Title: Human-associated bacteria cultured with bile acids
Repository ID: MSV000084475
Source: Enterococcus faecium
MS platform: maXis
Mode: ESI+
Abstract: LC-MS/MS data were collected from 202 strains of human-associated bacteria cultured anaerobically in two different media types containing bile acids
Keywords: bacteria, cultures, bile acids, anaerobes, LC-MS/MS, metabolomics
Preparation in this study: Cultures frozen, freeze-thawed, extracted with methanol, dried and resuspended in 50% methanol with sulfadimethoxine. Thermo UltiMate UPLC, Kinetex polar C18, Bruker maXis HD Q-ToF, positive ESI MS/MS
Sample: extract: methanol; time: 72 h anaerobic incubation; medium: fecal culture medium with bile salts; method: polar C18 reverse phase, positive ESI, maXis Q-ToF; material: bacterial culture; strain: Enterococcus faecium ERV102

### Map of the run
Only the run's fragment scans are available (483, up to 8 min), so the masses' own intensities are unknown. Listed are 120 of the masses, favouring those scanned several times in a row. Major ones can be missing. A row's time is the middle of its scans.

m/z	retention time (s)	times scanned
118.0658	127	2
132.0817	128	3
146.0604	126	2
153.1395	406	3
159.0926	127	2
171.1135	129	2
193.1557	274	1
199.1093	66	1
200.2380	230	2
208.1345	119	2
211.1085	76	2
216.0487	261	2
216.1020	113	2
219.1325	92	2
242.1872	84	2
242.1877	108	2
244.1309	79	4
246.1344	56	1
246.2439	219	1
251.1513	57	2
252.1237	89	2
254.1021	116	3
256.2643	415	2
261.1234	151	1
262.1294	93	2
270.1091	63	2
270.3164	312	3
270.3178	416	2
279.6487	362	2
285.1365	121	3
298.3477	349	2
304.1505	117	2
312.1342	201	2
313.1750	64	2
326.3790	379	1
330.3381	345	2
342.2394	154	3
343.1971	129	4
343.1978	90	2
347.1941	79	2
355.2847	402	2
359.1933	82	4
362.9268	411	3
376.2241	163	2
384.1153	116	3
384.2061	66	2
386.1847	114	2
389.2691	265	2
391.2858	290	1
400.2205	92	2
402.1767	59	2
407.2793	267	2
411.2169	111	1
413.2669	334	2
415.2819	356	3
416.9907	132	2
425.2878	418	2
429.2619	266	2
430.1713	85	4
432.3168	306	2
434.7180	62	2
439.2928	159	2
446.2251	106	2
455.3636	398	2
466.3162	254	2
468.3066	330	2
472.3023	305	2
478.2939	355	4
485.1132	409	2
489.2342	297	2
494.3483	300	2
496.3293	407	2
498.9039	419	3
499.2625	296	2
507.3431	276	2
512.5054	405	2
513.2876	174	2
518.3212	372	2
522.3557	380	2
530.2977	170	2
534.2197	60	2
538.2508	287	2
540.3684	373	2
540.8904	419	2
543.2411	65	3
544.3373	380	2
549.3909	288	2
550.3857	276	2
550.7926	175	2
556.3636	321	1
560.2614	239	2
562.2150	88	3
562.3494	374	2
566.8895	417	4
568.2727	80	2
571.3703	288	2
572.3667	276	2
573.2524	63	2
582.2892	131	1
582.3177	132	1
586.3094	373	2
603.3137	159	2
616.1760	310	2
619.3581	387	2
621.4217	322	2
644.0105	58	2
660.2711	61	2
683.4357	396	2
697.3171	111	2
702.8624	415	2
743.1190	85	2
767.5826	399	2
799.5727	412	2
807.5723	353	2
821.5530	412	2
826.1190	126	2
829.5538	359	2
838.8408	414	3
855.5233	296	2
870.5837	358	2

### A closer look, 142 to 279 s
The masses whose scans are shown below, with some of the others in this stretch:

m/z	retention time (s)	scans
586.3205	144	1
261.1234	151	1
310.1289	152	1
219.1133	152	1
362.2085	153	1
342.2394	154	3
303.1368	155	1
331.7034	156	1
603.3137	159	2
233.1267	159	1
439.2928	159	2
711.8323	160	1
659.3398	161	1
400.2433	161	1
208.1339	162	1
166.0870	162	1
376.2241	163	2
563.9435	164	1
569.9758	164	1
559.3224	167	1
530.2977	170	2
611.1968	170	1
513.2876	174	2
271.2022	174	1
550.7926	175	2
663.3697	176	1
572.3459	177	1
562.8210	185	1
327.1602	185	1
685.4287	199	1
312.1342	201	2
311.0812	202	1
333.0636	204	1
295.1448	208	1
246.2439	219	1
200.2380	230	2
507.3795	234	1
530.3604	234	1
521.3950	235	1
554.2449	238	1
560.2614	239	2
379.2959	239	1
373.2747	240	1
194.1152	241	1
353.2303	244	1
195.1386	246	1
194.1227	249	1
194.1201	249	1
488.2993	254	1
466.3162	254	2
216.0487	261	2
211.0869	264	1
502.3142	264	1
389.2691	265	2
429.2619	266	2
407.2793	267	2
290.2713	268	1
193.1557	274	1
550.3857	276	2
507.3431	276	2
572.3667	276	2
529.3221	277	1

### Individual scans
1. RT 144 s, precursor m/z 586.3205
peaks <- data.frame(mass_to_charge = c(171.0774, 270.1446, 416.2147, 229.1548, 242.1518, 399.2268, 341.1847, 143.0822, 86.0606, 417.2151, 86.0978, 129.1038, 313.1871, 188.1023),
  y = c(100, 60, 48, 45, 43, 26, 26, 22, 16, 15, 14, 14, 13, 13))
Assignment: C25H44N7O9+; most likely C25H43N7O9 as [M+H]+. No structure assigned. Confidence 0.81.
Assigned peaks:
- m/z 341.1847 C15H25N4O5+
- m/z 242.1518 C11H20N3O3+
- m/z 229.1548 C11H21N2O3+
- m/z 171.0774 C7H11N2O3+
- m/z 143.0822 C6H11N2O2+
- m/z 129.1038 C6H13N2O+
- m/z 86.0978 C5H12N+
- m/z 86.0606 C4H8NO+

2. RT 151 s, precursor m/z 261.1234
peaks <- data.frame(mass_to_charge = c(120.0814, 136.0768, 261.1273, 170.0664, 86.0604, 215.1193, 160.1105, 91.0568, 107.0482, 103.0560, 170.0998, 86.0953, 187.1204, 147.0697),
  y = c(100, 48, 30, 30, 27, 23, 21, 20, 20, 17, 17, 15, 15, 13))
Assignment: C14H17N2O3+; most likely C14H16N2O3 as [M+H]+. No structure assigned. Confidence 0.85.
Chance of each structure for C14H16N2O3 [M+H]+:
- cyclo(Phe-4-Hyp), O=C1C(Cc2ccccc2)N=C(O)C2CC(O)CN12: 0.07
- cyclo(-L-Phe-D-6-Hyp), O=C1C(Cc2ccccc2)N=C(O)C2(O)CCCN12: 0.06
- 3S-hydroxylcyclo(S-Pro-S-Phe), O=C1NC(Cc2ccccc2)C(=O)N2C(O)CCC12: 0.04
- not listed: 0.83
Assigned peaks:
- m/z 261.1273 C14H17N2O3+ precursor
- m/z 215.1193 C13H15N2O+ (loss of CH2O2)
- m/z 136.0768 C8H10NO+
- m/z 120.0814 C8H10N+
- m/z 86.0604 C4H8NO+

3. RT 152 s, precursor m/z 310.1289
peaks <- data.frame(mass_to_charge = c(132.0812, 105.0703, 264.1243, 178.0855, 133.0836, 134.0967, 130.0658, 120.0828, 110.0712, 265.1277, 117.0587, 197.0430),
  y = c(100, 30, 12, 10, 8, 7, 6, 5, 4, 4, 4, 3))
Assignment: C15H20NO6+; most likely C15H19NO6 as [M+H]+. No structure assigned. Confidence 0.94. Class: Carboxylic acids and derivatives.
Assigned peaks:
- m/z 264.1243 C14H18NO4+ (loss of CH2O2)
- m/z 134.0967 C9H12N+
- m/z 132.0812 C9H10N+
- m/z 130.0658 C9H8N+
- m/z 105.0703 C8H9+

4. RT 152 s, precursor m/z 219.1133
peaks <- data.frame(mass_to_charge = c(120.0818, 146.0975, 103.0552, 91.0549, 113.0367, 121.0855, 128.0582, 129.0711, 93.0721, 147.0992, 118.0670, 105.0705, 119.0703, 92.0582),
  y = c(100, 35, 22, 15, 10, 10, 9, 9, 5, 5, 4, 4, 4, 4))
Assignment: C12H15N2O2+; most likely C12H14N2O2 as [M+H]+. No structure assigned. Confidence 0.96.
Chance of each structure for C12H14N2O2 [M+H]+:
- Cyclo(L-Phe-Ala), CC1NC(=O)C(Cc2ccccc2)NC1=O: 0.45
- not listed: 0.55
Assigned peaks:
- m/z 146.0975 C10H12N+ (loss of C2H3NO2)
- m/z 129.0711 C10H9+ (loss of C2H6N2O2)
- m/z 120.0818 C8H10N+ (loss of C4H5NO2)
- m/z 105.0705 C8H9+
- m/z 103.0552 C8H7+
- m/z 91.0549 C7H7+

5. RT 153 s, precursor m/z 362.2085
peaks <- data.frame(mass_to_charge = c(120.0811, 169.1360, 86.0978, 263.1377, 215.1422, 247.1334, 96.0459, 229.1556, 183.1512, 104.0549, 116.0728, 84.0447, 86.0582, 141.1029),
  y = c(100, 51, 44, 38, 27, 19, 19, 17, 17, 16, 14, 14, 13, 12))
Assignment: The ion is C19H28N3O4+. A better scan would help confirm this. Confidence 0.96.
Assigned peaks:
- m/z 247.1334 C15H19O3+
- m/z 229.1556 C11H21N2O3+
- m/z 215.1422 C13H17N3+•
- m/z 183.1512 C10H19N2O+
- m/z 141.1029 C7H13N2O+
- m/z 120.0811 C8H10N+
- m/z 96.0459 C5H6NO+
- m/z 86.0978 C5H12N+
- m/z 84.0447 C4H6NO+

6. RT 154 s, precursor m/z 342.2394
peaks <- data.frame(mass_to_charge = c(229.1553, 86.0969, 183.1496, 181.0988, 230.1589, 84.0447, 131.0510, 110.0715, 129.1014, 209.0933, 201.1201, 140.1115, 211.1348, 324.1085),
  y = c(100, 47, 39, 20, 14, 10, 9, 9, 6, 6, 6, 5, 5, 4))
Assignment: C17H32N3O4+; most likely C17H31N3O4 as [M+H]+. No structure assigned. Confidence 0.84. Class: Carboxylic acids and derivatives.
Chance of each structure for C17H31N3O4 [M+H]+:
- diprotin A, CCC(C)C(N)C(=O)N1CCCC1C(=O)NC(C(=O)O)C(C)CC: 0.20
- not listed: 0.80
Assigned peaks:
- m/z 229.1553 C11H21N2O3+
- m/z 211.1348 C12H19O3+
- m/z 183.1496 C10H19N2O+
- m/z 181.0988 C9H13N2O2+
- m/z 110.0715 C5H8N3+
- m/z 86.0969 C5H12N+
- m/z 84.0447 C4H6NO+

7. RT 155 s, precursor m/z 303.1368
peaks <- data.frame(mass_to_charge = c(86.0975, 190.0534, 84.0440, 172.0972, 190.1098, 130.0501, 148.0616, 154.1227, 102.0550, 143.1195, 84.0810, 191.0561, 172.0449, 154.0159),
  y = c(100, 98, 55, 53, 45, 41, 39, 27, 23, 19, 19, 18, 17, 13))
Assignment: Ion formula probably C13H23N2O4S+. Confidence 0.61.
Assigned peaks:
- m/z 190.1098 C11H14N2O+•
- m/z 190.0534 C7H12NO3S+
- m/z 172.0972 C8H14NO3+
- m/z 154.1227 C9H16NO+
- m/z 148.0616 C5H10NO4+
- m/z 143.1195 C7H15N2O+
- m/z 130.0501 C5H8NO3+
- m/z 102.0550 C4H8NO2+
- m/z 86.0975 C5H12N+
- m/z 84.0810 C5H10N+
- m/z 84.0440 C4H6NO+

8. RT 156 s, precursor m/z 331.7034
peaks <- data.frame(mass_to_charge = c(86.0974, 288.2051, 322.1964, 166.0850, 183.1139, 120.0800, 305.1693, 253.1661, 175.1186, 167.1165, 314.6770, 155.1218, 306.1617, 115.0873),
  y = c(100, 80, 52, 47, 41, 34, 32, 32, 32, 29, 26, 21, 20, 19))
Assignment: Mass differences fit NH3 to 314.6770. Fragments with one fitting formula: 115.0873 C5H11N2O+, 86.0974 C5H12N+.

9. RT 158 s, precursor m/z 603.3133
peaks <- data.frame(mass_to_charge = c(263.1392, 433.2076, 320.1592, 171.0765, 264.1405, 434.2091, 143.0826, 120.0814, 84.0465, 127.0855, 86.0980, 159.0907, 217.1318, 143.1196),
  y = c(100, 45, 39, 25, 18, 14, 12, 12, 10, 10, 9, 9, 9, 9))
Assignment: Ion formula probably C29H43N6O8+. Confidence 0.55.
Assigned peaks:
- m/z 263.1392 C14H19N2O3+
- m/z 171.0765 C7H11N2O3+
- m/z 143.1196 C7H15N2O+
- m/z 143.0826 C6H11N2O2+
- m/z 120.0814 C8H10N+

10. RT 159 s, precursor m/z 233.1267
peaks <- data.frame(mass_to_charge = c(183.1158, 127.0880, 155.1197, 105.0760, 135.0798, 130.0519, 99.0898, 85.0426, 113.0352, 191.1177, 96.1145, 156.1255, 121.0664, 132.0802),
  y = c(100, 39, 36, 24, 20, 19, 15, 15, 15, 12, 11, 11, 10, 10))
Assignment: Ion formula probably C11H18N2NaO2+. This ion alone may not settle the call.

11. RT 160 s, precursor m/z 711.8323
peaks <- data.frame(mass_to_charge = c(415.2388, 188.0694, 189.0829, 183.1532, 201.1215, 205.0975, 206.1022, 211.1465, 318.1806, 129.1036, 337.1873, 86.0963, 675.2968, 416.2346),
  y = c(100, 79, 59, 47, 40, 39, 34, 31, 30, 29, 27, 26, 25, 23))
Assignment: Fragments with one fitting formula: 129.1036 C6H13N2O+, 86.0963 C5H12N+.

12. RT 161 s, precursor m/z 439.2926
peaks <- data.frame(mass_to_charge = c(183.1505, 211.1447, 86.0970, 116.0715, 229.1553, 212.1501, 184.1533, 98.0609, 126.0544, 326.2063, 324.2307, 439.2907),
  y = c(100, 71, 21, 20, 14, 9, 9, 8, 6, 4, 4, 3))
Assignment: C22H39N4O5+; most likely C22H38N4O5 as [M+H]+. No structure assigned. Confidence 0.97. Class: Polypeptides.
Chance of each structure for C22H38N4O5 [M+H]+:
- CC(C)CC(N)C(=O)N1CCCC1C(=O)NC(CC(C)C)C(=O)N1CCCC1C(=O)O (in silico): 0.07
- CCC(C)C(N)C(=O)N1CCCC1C(=O)NC(CC(C)C)C(=O)N1CCCC1C(=O)O (in silico): 0.04
- CCC(C)C(NC(=O)C1CCCN1C(=O)C(N)CC(C)C)C(=O)N1CCCC1C(=O)O (in silico): 0.03
- not listed: 0.86
Assigned peaks:
- m/z 439.2907 C22H39N4O5+ precursor
- m/z 229.1553 C11H21N2O3+
- m/z 211.1447 C11H19N2O2+
- m/z 183.1505 C10H19N2O+
- m/z 116.0715 C5H10NO2+
- m/z 98.0609 C5H8NO+
- m/z 86.0970 C5H12N+

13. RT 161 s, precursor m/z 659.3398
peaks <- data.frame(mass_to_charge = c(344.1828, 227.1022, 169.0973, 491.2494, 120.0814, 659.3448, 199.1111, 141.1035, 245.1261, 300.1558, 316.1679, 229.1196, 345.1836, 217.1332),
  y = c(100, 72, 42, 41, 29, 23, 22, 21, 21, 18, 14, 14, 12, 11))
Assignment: C32H47N6O9+; most likely C32H46N6O9 as [M+H]+. No structure assigned. Confidence 0.94.
Chance of each structure for C32H46N6O9 [M+H]+:
- CC(N)C(=O)N1CCCC1C(=O)NC(Cc1ccccc1)C(=O)N1CCCC1C(=O)NC(CCC(=O)O)C(=O)NC(C(=O)O)C(C)C (in silico): 0.22
- not listed: 0.78
Assigned peaks:
- m/z 659.3448 C32H47N6O9+ precursor
- m/z 344.1828 C15H26N3O6+
- m/z 316.1679 C17H22N3O3+
- m/z 300.1558 C13H22N3O5+
- m/z 245.1261 C9H17N4O4+
- m/z 199.1111 C12H13N3+•
- m/z 169.0973 C8H13N2O2+
- m/z 141.1035 C7H13N2O+
- m/z 120.0814 C8H10N+

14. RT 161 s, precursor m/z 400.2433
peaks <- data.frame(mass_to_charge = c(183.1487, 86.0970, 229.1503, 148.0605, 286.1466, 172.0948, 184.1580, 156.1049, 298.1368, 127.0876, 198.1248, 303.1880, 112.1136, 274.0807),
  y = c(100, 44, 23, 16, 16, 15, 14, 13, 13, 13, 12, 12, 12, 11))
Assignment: Ion formula probably C19H34N3O6+. A better scan would help confirm this. Confidence 0.75.
Chance of each structure for C19H33N3O6 [M+H]+:
- COC(=O)CNC(=O)C(CC(C)C)NC(=O)C1CCCN1C(=O)OC(C)(C)C: 0.15
- not listed: 0.85
Assigned peaks:
- m/z 286.1466 C17H20NO3+
- m/z 198.1248 C9H16N3O2+
- m/z 183.1487 C10H19N2O+
- m/z 148.0605 C5H10NO4+
- m/z 127.0876 C6H11N2O+
- m/z 112.1136 C7H14N+
- m/z 86.0970 C5H12N+

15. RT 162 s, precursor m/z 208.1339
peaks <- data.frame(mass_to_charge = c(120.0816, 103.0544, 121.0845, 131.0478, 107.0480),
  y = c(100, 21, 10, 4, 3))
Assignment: The ion is C12H18NO2+. Confidence 1.00.
Assigned peaks:
- m/z 120.0816 C8H10N+ (loss of C4H8O2)
- m/z 103.0544 C8H7+

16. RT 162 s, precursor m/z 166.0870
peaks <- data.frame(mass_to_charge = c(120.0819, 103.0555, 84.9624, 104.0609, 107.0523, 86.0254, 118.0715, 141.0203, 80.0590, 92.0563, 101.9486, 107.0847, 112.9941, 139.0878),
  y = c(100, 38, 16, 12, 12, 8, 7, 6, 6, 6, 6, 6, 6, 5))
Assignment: [M+H]+ of C9H11NO2, probably Phenylalanine, NC(Cc1ccccc1)C(=O)O. A better scan would help confirm this. Confidence 0.83.
Chance of each structure for C9H11NO2 [M+H]+:
- Phenylalanine, NC(Cc1ccccc1)C(=O)O: 0.83
- not listed: 0.17
Assigned peaks:
- m/z 120.0819 C8H10N+ phenylalanine immonium
- m/z 103.0555 C8H7+ (loss of CH5NO2)

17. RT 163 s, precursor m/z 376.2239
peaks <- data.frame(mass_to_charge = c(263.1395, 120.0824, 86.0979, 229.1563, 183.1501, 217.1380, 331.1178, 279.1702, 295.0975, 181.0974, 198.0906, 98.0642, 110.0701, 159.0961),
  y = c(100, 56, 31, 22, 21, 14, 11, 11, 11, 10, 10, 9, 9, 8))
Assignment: Ion formula probably C20H30N3O4+. Confidence 0.58.
Chance of each structure for C20H29N3O4 [M+H]+:
- Leu-Pro-Phe, CC(C)CC(N)C(=O)N1CCCC1C(=O)NC(Cc1ccccc1)C(=O)O: 0.15
- Phe-Pro-Ile, CCC(C)C(NC(=O)C1CCCN1C(=O)C(N)Cc1ccccc1)C(=O)O: 0.09
- Ile-Pro-Phe, CCC(C)C(N)C(=O)N1CCCC1C(=O)NC(Cc1ccccc1)C(=O)O: 0.09
- Ile-Phe-Pro, CCC(C)C(N)C(=O)NC(Cc1ccccc1)C(=O)N1CCCC1C(=O)O: 0.07
- CC(C)CC(N)C(=O)N1CCC(C(=O)NC(C(=O)O)c2ccccc2)CC1: 0.06
- not listed: 0.54
Assigned peaks:
- m/z 279.1702 C15H23N2O3+ (loss of C5H7NO)
- m/z 263.1395 C14H19N2O3+
- m/z 229.1563 C11H21N2O3+
- m/z 183.1501 C10H19N2O+
- m/z 181.0974 C9H13N2O2+
- m/z 120.0824 C8H10N+
- m/z 86.0979 C5H12N+

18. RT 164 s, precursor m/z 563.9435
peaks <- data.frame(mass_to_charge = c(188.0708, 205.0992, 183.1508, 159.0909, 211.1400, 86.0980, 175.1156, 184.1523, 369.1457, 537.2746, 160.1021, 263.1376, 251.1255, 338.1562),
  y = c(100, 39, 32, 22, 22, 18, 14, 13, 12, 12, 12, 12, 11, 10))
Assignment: Fragments with one fitting formula: 86.0980 C5H12N+.

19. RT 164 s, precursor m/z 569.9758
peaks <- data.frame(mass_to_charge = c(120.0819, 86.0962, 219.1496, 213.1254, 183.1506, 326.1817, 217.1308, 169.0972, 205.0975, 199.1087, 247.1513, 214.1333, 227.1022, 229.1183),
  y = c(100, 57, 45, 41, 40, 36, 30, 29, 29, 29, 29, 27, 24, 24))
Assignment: Fragments with one fitting formula: 120.0819 C8H10N+, 86.0962 C5H12N+.

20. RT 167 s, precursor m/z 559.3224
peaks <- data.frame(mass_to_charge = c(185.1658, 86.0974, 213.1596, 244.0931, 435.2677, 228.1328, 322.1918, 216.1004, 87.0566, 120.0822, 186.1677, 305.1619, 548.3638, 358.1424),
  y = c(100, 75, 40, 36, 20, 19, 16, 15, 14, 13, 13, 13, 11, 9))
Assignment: Fragments with one fitting formula: 120.0822 C8H10N+, 87.0566 C3H7N2O+, 86.0974 C5H12N+.

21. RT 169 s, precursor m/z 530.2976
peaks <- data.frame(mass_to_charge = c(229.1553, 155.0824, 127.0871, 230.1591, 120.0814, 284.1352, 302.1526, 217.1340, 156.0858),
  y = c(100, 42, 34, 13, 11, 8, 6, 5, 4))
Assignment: C27H40N5O6+; most likely C27H39N5O6 as [M+H]+. No structure assigned. Confidence 0.98.
Chance of each structure for C27H39N5O6 [M+H]+:
- CCC(C)C(NC(=O)C1CCCN1C(=O)C(Cc1ccccc1)NC(=O)C1CCCN1C(=O)CN)C(=O)O: 0.49
- CC(C)CC(NC(=O)C1CCCN1C(=O)C(Cc1ccccc1)NC(=O)C1CCCN1C(=O)CN)C(=O)O: 0.21
- not listed: 0.30
Assigned peaks:
- m/z 284.1352 C11H18N5O4+
- m/z 229.1553 C11H21N2O3+
- m/z 217.1340 C13H17N2O+
- m/z 155.0824 C7H11N2O2+
- m/z 127.0871 C6H11N2O+
- m/z 120.0814 C8H10N+

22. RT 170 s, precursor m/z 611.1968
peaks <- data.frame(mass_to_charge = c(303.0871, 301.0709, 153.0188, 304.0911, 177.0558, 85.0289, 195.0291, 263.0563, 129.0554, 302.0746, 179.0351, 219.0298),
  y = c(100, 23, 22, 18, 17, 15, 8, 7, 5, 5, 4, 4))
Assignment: [M+H]+ of Hesperidin (C28H34O15); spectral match. COc1ccc(C2CC(=O)c3c(O)cc(OC4OC(COC5OC(C)C(O)C(O)C5O)C(O)C(O)C4O)cc3O2)cc1O The spectrum does not separate it from Neohesperidin (COc1ccc(C2CC(=O)c3c(O)cc(OC4OC(CO)C(O)C(O)C4OC4OC(C)C(O)C(O)C4O)cc3O2)cc1O).
Assigned peaks:
- m/z 303.0871 C16H15O6+
- m/z 301.0709 C16H13O6+
- m/z 263.0563 C13H11O6+
- m/z 219.0298 C11H7O5+
- m/z 195.0291 C9H7O5+
- m/z 179.0351 C9H7O4+
- m/z 177.0558 C10H9O3+
- m/z 153.0188 C7H5O4+
- m/z 129.0554 C6H9O3+
- m/z 85.0289 C4H5O2+

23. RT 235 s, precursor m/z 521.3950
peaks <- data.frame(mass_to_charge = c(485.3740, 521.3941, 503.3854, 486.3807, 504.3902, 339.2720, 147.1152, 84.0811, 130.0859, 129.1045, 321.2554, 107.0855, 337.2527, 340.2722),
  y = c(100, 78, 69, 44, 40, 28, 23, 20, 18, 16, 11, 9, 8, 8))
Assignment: Level 3: C30H52N2O5 | [M+H]+ | Lys-DCA or isomer | CC(CCC(=O)NC(CCCCN)C(=O)O)C1CCC2C3CCC4CC(O)CCC4(C)C3CC(O)C12C Could also be Lys-CDCA (CC(CCC(=O)NC(CCCCN)C(=O)O)C1CCC2C3C(O)CC4CC(O)CCC4(C)C3CCC12C).
Assigned peaks:
- m/z 521.3941 C30H53N2O5+ precursor
- m/z 503.3854 C30H51N2O4+ (loss of H2O)
- m/z 486.3807 C30H50N2O3+•
- m/z 485.3740 C30H49N2O3+ (loss of 2 H2O)
- m/z 321.2554 C19H33N2O2+
- m/z 130.0859 C6H12NO2+
- m/z 107.0855 C8H11+
- m/z 84.0811 C5H10N+

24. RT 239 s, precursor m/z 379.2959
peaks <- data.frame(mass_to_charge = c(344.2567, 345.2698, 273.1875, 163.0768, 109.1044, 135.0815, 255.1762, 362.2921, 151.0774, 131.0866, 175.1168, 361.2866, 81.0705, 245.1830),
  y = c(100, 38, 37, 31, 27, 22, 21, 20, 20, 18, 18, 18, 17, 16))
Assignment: Ion formula probably C22H39N2O3+.

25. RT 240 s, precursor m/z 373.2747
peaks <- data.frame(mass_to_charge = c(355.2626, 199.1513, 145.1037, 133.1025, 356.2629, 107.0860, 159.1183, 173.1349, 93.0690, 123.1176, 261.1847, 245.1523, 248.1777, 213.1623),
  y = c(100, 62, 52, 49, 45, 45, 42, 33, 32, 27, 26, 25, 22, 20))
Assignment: The ion is C24H37O3+. A better scan would help confirm this. Some main peaks are unassigned, so the spectrum may be mixed.

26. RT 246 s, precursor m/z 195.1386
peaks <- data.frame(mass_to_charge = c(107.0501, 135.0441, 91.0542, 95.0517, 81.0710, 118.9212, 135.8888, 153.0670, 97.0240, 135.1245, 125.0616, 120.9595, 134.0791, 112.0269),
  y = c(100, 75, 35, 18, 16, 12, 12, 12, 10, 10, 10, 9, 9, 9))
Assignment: C12H19O2+; most likely C12H18O2 as [M+H]+. No structure assigned. Confidence 0.86.
Assigned peaks:
- m/z 107.0501 C7H7O+ (loss of C5H12O)
- m/z 91.0542 C7H7+
- m/z 81.0710 C6H9+

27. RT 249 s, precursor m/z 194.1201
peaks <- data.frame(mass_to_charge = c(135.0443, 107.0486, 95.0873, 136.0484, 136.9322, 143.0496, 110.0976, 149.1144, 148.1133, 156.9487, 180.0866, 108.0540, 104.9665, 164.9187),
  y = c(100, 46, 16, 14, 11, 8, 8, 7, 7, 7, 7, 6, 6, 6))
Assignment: Fragments with one fitting formula: 148.1133 C10H14N+, 110.0976 C7H12N+.

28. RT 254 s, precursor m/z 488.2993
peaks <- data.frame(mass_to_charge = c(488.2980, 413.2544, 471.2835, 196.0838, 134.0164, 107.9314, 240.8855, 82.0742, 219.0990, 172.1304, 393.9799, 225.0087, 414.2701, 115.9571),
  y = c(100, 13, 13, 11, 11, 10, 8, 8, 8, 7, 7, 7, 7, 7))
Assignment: The ion is C26H43NNaO6+. A better scan would help confirm this.

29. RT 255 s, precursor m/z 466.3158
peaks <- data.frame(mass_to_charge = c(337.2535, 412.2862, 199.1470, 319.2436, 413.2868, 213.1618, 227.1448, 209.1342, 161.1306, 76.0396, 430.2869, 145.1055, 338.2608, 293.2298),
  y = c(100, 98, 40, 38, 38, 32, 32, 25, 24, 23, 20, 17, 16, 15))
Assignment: [M+H]+ of C26H43NO6; probably glycocholic acid, CC(CCC(=O)NCC(=O)O)C1CCC2C3C(O)CC4CC(O)CCC4(C)C3CC(O)C12C or a near isomer. Confidence 0.83. Class: Steroids and steroid derivatives. A better scan would help confirm this.
Chance of each structure for C26H43NO6 [M+H]+:
- glycocholic acid, CC(CCC(=O)NCC(=O)O)C1CCC2C3C(O)CC4CC(O)CCC4(C)C3CC(O)C12C: 0.10
- CC(CCC(=O)NCC(=O)O)C1CCC2C3(O)CCC4CC(O)CCC4(C)C3CC(O)C12C: 0.07
- CC(CCC(=O)NCC(=O)O)C1CCC2C3CC(O)C4C(O)CCCC4(C)C3CC(O)C12C: 0.06
- glycohyocholic acid, CC(CCC(=O)NCC(=O)O)C1CCC2C3C(O)C(O)C4CC(O)CCC4(C)C3CCC12C: 0.05
- CC(CCC(=O)NCC(=O)O)C1CCC2C3CC(O)C4CC(O)CCC4(C)C3CC(O)C12C: 0.03
- not listed: 0.69
Assigned peaks:
- m/z 412.2862 C26H38NO3+ (loss of 3 H2O)
- m/z 338.2608 C24H34O+•
- m/z 337.2535 C24H33O+
- m/z 319.2436 C24H31+
- m/z 227.1448 C16H19O+
- m/z 209.1342 C16H17+
- m/z 76.0396 C2H6NO2+

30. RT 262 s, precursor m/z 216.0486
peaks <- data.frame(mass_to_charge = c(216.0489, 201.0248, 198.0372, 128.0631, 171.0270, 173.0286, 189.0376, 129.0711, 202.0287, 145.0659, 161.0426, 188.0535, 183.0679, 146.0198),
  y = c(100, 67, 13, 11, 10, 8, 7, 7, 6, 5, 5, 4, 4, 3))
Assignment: C12H10NOS+; most likely C12H9NOS as [M+H]+. No structure assigned. Confidence 0.99.
Assigned peaks:
- m/z 216.0489 C12H10NOS+ precursor
- m/z 201.0248 C11H7NOS+•
- m/z 198.0372 C12H8NS+ (loss of H2O)
- m/z 189.0376 C11H9OS+ (loss of HCN)
- m/z 188.0535 C11H10NS+ (loss of CO)
- m/z 171.0270 C11H7S+ (loss of CH3NO)
- m/z 161.0426 C10H9S+ (loss of C2HNO)
- m/z 145.0659 C10H9O+ (loss of C2HNS)
- m/z 129.0711 C10H9+ (loss of C2HNOS)
- m/z 128.0631 C10H8+•

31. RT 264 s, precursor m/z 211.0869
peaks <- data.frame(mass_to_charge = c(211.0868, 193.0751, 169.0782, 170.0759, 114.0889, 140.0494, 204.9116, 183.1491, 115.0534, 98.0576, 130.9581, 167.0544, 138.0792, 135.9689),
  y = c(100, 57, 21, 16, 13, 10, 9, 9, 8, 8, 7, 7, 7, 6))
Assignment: C13H11N2O+; most likely C13H10N2O as [M+H]+. No structure assigned.

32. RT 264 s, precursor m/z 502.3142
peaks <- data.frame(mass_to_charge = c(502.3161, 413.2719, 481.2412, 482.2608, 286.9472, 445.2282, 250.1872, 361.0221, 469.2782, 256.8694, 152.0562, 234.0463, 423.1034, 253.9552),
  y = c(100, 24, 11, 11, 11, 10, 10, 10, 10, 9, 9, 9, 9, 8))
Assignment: Ion formula probably C27H45NNaO6+. A better scan would help confirm this.

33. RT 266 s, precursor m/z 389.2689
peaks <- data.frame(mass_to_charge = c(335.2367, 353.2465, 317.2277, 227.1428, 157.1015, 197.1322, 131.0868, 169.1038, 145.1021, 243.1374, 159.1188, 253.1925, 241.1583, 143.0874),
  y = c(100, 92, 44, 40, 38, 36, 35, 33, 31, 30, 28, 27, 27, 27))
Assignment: The ion is C24H37O4+. Confidence 1.00. Class: Steroids and steroid derivatives.
Assigned peaks:
- m/z 353.2465 C24H33O2+ (loss of 2 H2O)
- m/z 335.2367 C24H31O+ (loss of 3 H2O)
- m/z 317.2277 C24H29+
- m/z 243.1374 C16H19O2+
- m/z 241.1583 C17H21O+
- m/z 227.1428 C16H19O+
- m/z 197.1322 C15H17+
- m/z 157.1015 C12H13+
- m/z 145.1021 C11H13+
- m/z 131.0868 C10H11+

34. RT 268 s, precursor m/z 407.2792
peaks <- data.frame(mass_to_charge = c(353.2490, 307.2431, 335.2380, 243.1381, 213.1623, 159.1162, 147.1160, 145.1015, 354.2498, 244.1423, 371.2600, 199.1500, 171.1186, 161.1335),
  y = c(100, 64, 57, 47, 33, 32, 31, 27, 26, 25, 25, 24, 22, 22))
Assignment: [M+H]+ of C24H38O5. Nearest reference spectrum 3-alpha-7-beta-12-keto, CC(CCC(=O)O)C1CCC2C3C(O)CC4CC(O)CCC4(C)C3CC(=O)C12C; the fit is partial, so an isomer is as likely.
Assigned peaks:
- m/z 371.2600 C24H35O3+ (loss of 2 H2O)
- m/z 353.2490 C24H33O2+ (loss of 3 H2O)
- m/z 335.2380 C24H31O+
- m/z 307.2431 C23H31+
- m/z 199.1500 C15H19+
- m/z 171.1186 C13H15+
- m/z 161.1335 C12H17+
- m/z 145.1015 C11H13+

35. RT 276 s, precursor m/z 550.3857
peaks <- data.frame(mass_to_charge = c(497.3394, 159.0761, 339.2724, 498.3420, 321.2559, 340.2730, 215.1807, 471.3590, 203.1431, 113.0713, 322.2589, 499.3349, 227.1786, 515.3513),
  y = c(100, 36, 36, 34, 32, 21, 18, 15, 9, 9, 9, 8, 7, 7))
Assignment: [M+H]+ of C30H51N3O6: Citrulline-DCA, CC(CCC(=O)NC(CCCNC(N)=O)C(=O)O)C1CCC2C3CCC4CC(O)CCC4(C)C3CC(O)C12C, or an isomer much like it. Confidence 0.91.
Chance of each structure for C30H51N3O6 [M+H]+:
- Citrulline-DCA, CC(CCC(=O)NC(CCCNC(N)=O)C(=O)O)C1CCC2C3CCC4CC(O)CCC4(C)C3CC(O)C12C: 0.21
- Citrulline-UDCA, CC(CCC(=O)NC(CCCNC(N)=O)C(=O)O)C1CCC2C3C(O)CC4CC(O)CCC4(C)C3CCC12C: 0.04
- not listed: 0.75
Assigned peaks:
- m/z 515.3513 C30H47N2O5+ (loss of H2O + NH3)
- m/z 497.3394 C30H45N2O4+ (loss of 2 H2O + NH3)
- m/z 471.3590 C29H47N2O3+ (loss of CH5NO3)
- m/z 321.2559 C19H33N2O2+
- m/z 215.1807 C16H23+
- m/z 203.1431 C14H19O+
- m/z 159.0761 C6H11N2O3+
- m/z 113.0713 C5H9N2O+

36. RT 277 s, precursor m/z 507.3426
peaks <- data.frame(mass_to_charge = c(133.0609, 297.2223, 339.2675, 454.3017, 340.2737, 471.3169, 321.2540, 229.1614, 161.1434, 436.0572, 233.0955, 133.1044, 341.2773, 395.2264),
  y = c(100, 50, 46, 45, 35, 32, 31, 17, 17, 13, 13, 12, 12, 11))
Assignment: Tentatively Asn-UDCA, CC(CCC(=O)NC(CC(N)=O)C(=O)O)C1CCC2C3C(O)CC4CC(O)CCC4(C)C3CCC12C or a related isomer (C28H46N2O6, [M+H]+). Confidence 0.58.
Assigned peaks:
- m/z 321.2540 C19H33N2O2+
- m/z 297.2223 C21H29O+
- m/z 233.0955 C17H13O+
- m/z 133.0609 C4H9N2O3+

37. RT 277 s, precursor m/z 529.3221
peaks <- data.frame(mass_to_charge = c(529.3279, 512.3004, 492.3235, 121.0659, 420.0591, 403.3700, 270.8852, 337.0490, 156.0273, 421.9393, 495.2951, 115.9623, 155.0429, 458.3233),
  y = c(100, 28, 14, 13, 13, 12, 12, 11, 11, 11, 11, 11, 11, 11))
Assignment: Comes out with scan 36, and together they fit one molecule, C28H46N2O6, as [M+H]+ there and [M+Na]+ here. So this ion is probably C28H46N2NaO6+.

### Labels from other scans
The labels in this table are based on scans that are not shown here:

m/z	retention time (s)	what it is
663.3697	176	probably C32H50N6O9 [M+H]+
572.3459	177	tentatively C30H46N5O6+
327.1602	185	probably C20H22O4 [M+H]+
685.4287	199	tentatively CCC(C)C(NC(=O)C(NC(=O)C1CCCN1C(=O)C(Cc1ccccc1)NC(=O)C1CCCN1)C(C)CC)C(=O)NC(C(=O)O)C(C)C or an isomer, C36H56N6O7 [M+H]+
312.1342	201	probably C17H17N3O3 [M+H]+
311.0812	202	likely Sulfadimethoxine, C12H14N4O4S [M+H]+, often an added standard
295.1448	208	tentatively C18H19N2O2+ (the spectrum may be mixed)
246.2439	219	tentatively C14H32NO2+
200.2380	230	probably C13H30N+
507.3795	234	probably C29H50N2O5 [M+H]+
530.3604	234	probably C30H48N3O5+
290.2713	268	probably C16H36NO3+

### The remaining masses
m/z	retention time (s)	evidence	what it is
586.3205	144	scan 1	probably C25H43N7O9 [M+H]+
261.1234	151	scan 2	probably C14H16N2O3 [M+H]+
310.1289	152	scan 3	probably C15H19NO6 [M+H]+
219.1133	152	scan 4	probably C12H14N2O2 [M+H]+
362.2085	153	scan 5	probably C19H28N3O4+
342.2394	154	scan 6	probably C17H31N3O4 [M+H]+
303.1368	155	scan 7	tentatively C13H23N2O4S+
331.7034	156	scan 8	no label
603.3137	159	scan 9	tentatively C29H43N6O8+
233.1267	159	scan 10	tentatively C11H18N2NaO2+
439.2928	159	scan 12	probably C22H38N4O5 [M+H]+
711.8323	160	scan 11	no label
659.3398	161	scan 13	probably C32H46N6O9 [M+H]+
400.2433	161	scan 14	tentatively C19H34N3O6+
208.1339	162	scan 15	C12H18NO2+
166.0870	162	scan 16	likely Phenylalanine, C9H11NO2 [M+H]+
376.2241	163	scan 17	tentatively C20H30N3O4+
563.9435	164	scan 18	no label
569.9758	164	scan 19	no label
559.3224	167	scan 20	no label
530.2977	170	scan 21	probably C27H39N5O6 [M+H]+
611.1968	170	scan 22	putatively Hesperidin or an isomer, C28H34O15 [M+H]+
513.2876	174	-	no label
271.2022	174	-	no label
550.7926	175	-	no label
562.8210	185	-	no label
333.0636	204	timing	probably [M+Na]+ of the molecule that gives 311.0812 (likely Sulfadimethoxine), often an added standard
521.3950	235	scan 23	tentatively Lys-DCA or an isomer, C30H52N2O5 [M+H]+
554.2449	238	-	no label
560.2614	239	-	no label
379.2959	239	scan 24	tentatively C22H39N2O3+
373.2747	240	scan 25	probably C24H37O3+ (the spectrum may be mixed)
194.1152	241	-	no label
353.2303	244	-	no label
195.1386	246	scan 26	probably C12H18O2 [M+H]+
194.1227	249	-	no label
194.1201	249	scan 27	no label
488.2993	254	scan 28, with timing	probably [M+Na]+ of the molecule that gives 466.3162 (likely glycocholic acid or an isomer)
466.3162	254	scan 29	likely glycocholic acid or an isomer, C26H43NO6 [M+H]+
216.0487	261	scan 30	probably C12H9NOS [M+H]+
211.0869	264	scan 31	probably C13H10N2O [M+H]+
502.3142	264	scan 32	tentatively C27H45NNaO6+
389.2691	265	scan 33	C24H37O4+
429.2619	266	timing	probably [M+Na]+ of the molecule that gives 407.2793 (tentatively 3-alpha-7-beta-12-keto or an isomer)
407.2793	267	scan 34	tentatively 3-alpha-7-beta-12-keto or an isomer, C24H38O5 [M+H]+
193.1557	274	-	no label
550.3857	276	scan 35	Citrulline-DCA or an isomer, C30H51N3O6 [M+H]+
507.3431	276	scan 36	tentatively Asn-UDCA or an isomer, C28H46N2O6 [M+H]+
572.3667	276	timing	probably [M+Na]+ of the molecule that gives 550.3857 (Citrulline-DCA or an isomer)
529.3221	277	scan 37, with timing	probably [M+Na]+ of the molecule that gives 507.3431 (tentatively Asn-UDCA or an isomer)

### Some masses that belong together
- At 202 s, 2 masses probably come from one molecule, likely Sulfadimethoxine (C12H14N4O4S), often an added standard: 311.0812 [M+H]+ and 333.0636 [M+Na]+.
- At 254 s, 2 masses probably come from one molecule, likely glycocholic acid or an isomer (C26H43NO6): 466.3162 [M+H]+ and 488.2993 [M+Na]+.
- At 267 s, 2 masses probably come from one molecule, tentatively 3-alpha-7-beta-12-keto or an isomer (C24H38O5): 407.2793 [M+H]+ and 429.2619 [M+Na]+.
- At 276 s, 2 masses probably come from one molecule, Citrulline-DCA or an isomer (C30H51N3O6): 550.3857 [M+H]+ and 572.3667 [M+Na]+.
- At 276 s, 2 masses probably come from one molecule, tentatively Asn-UDCA or an isomer (C28H46N2O6): 507.3431 [M+H]+ and 529.3221 [M+Na]+.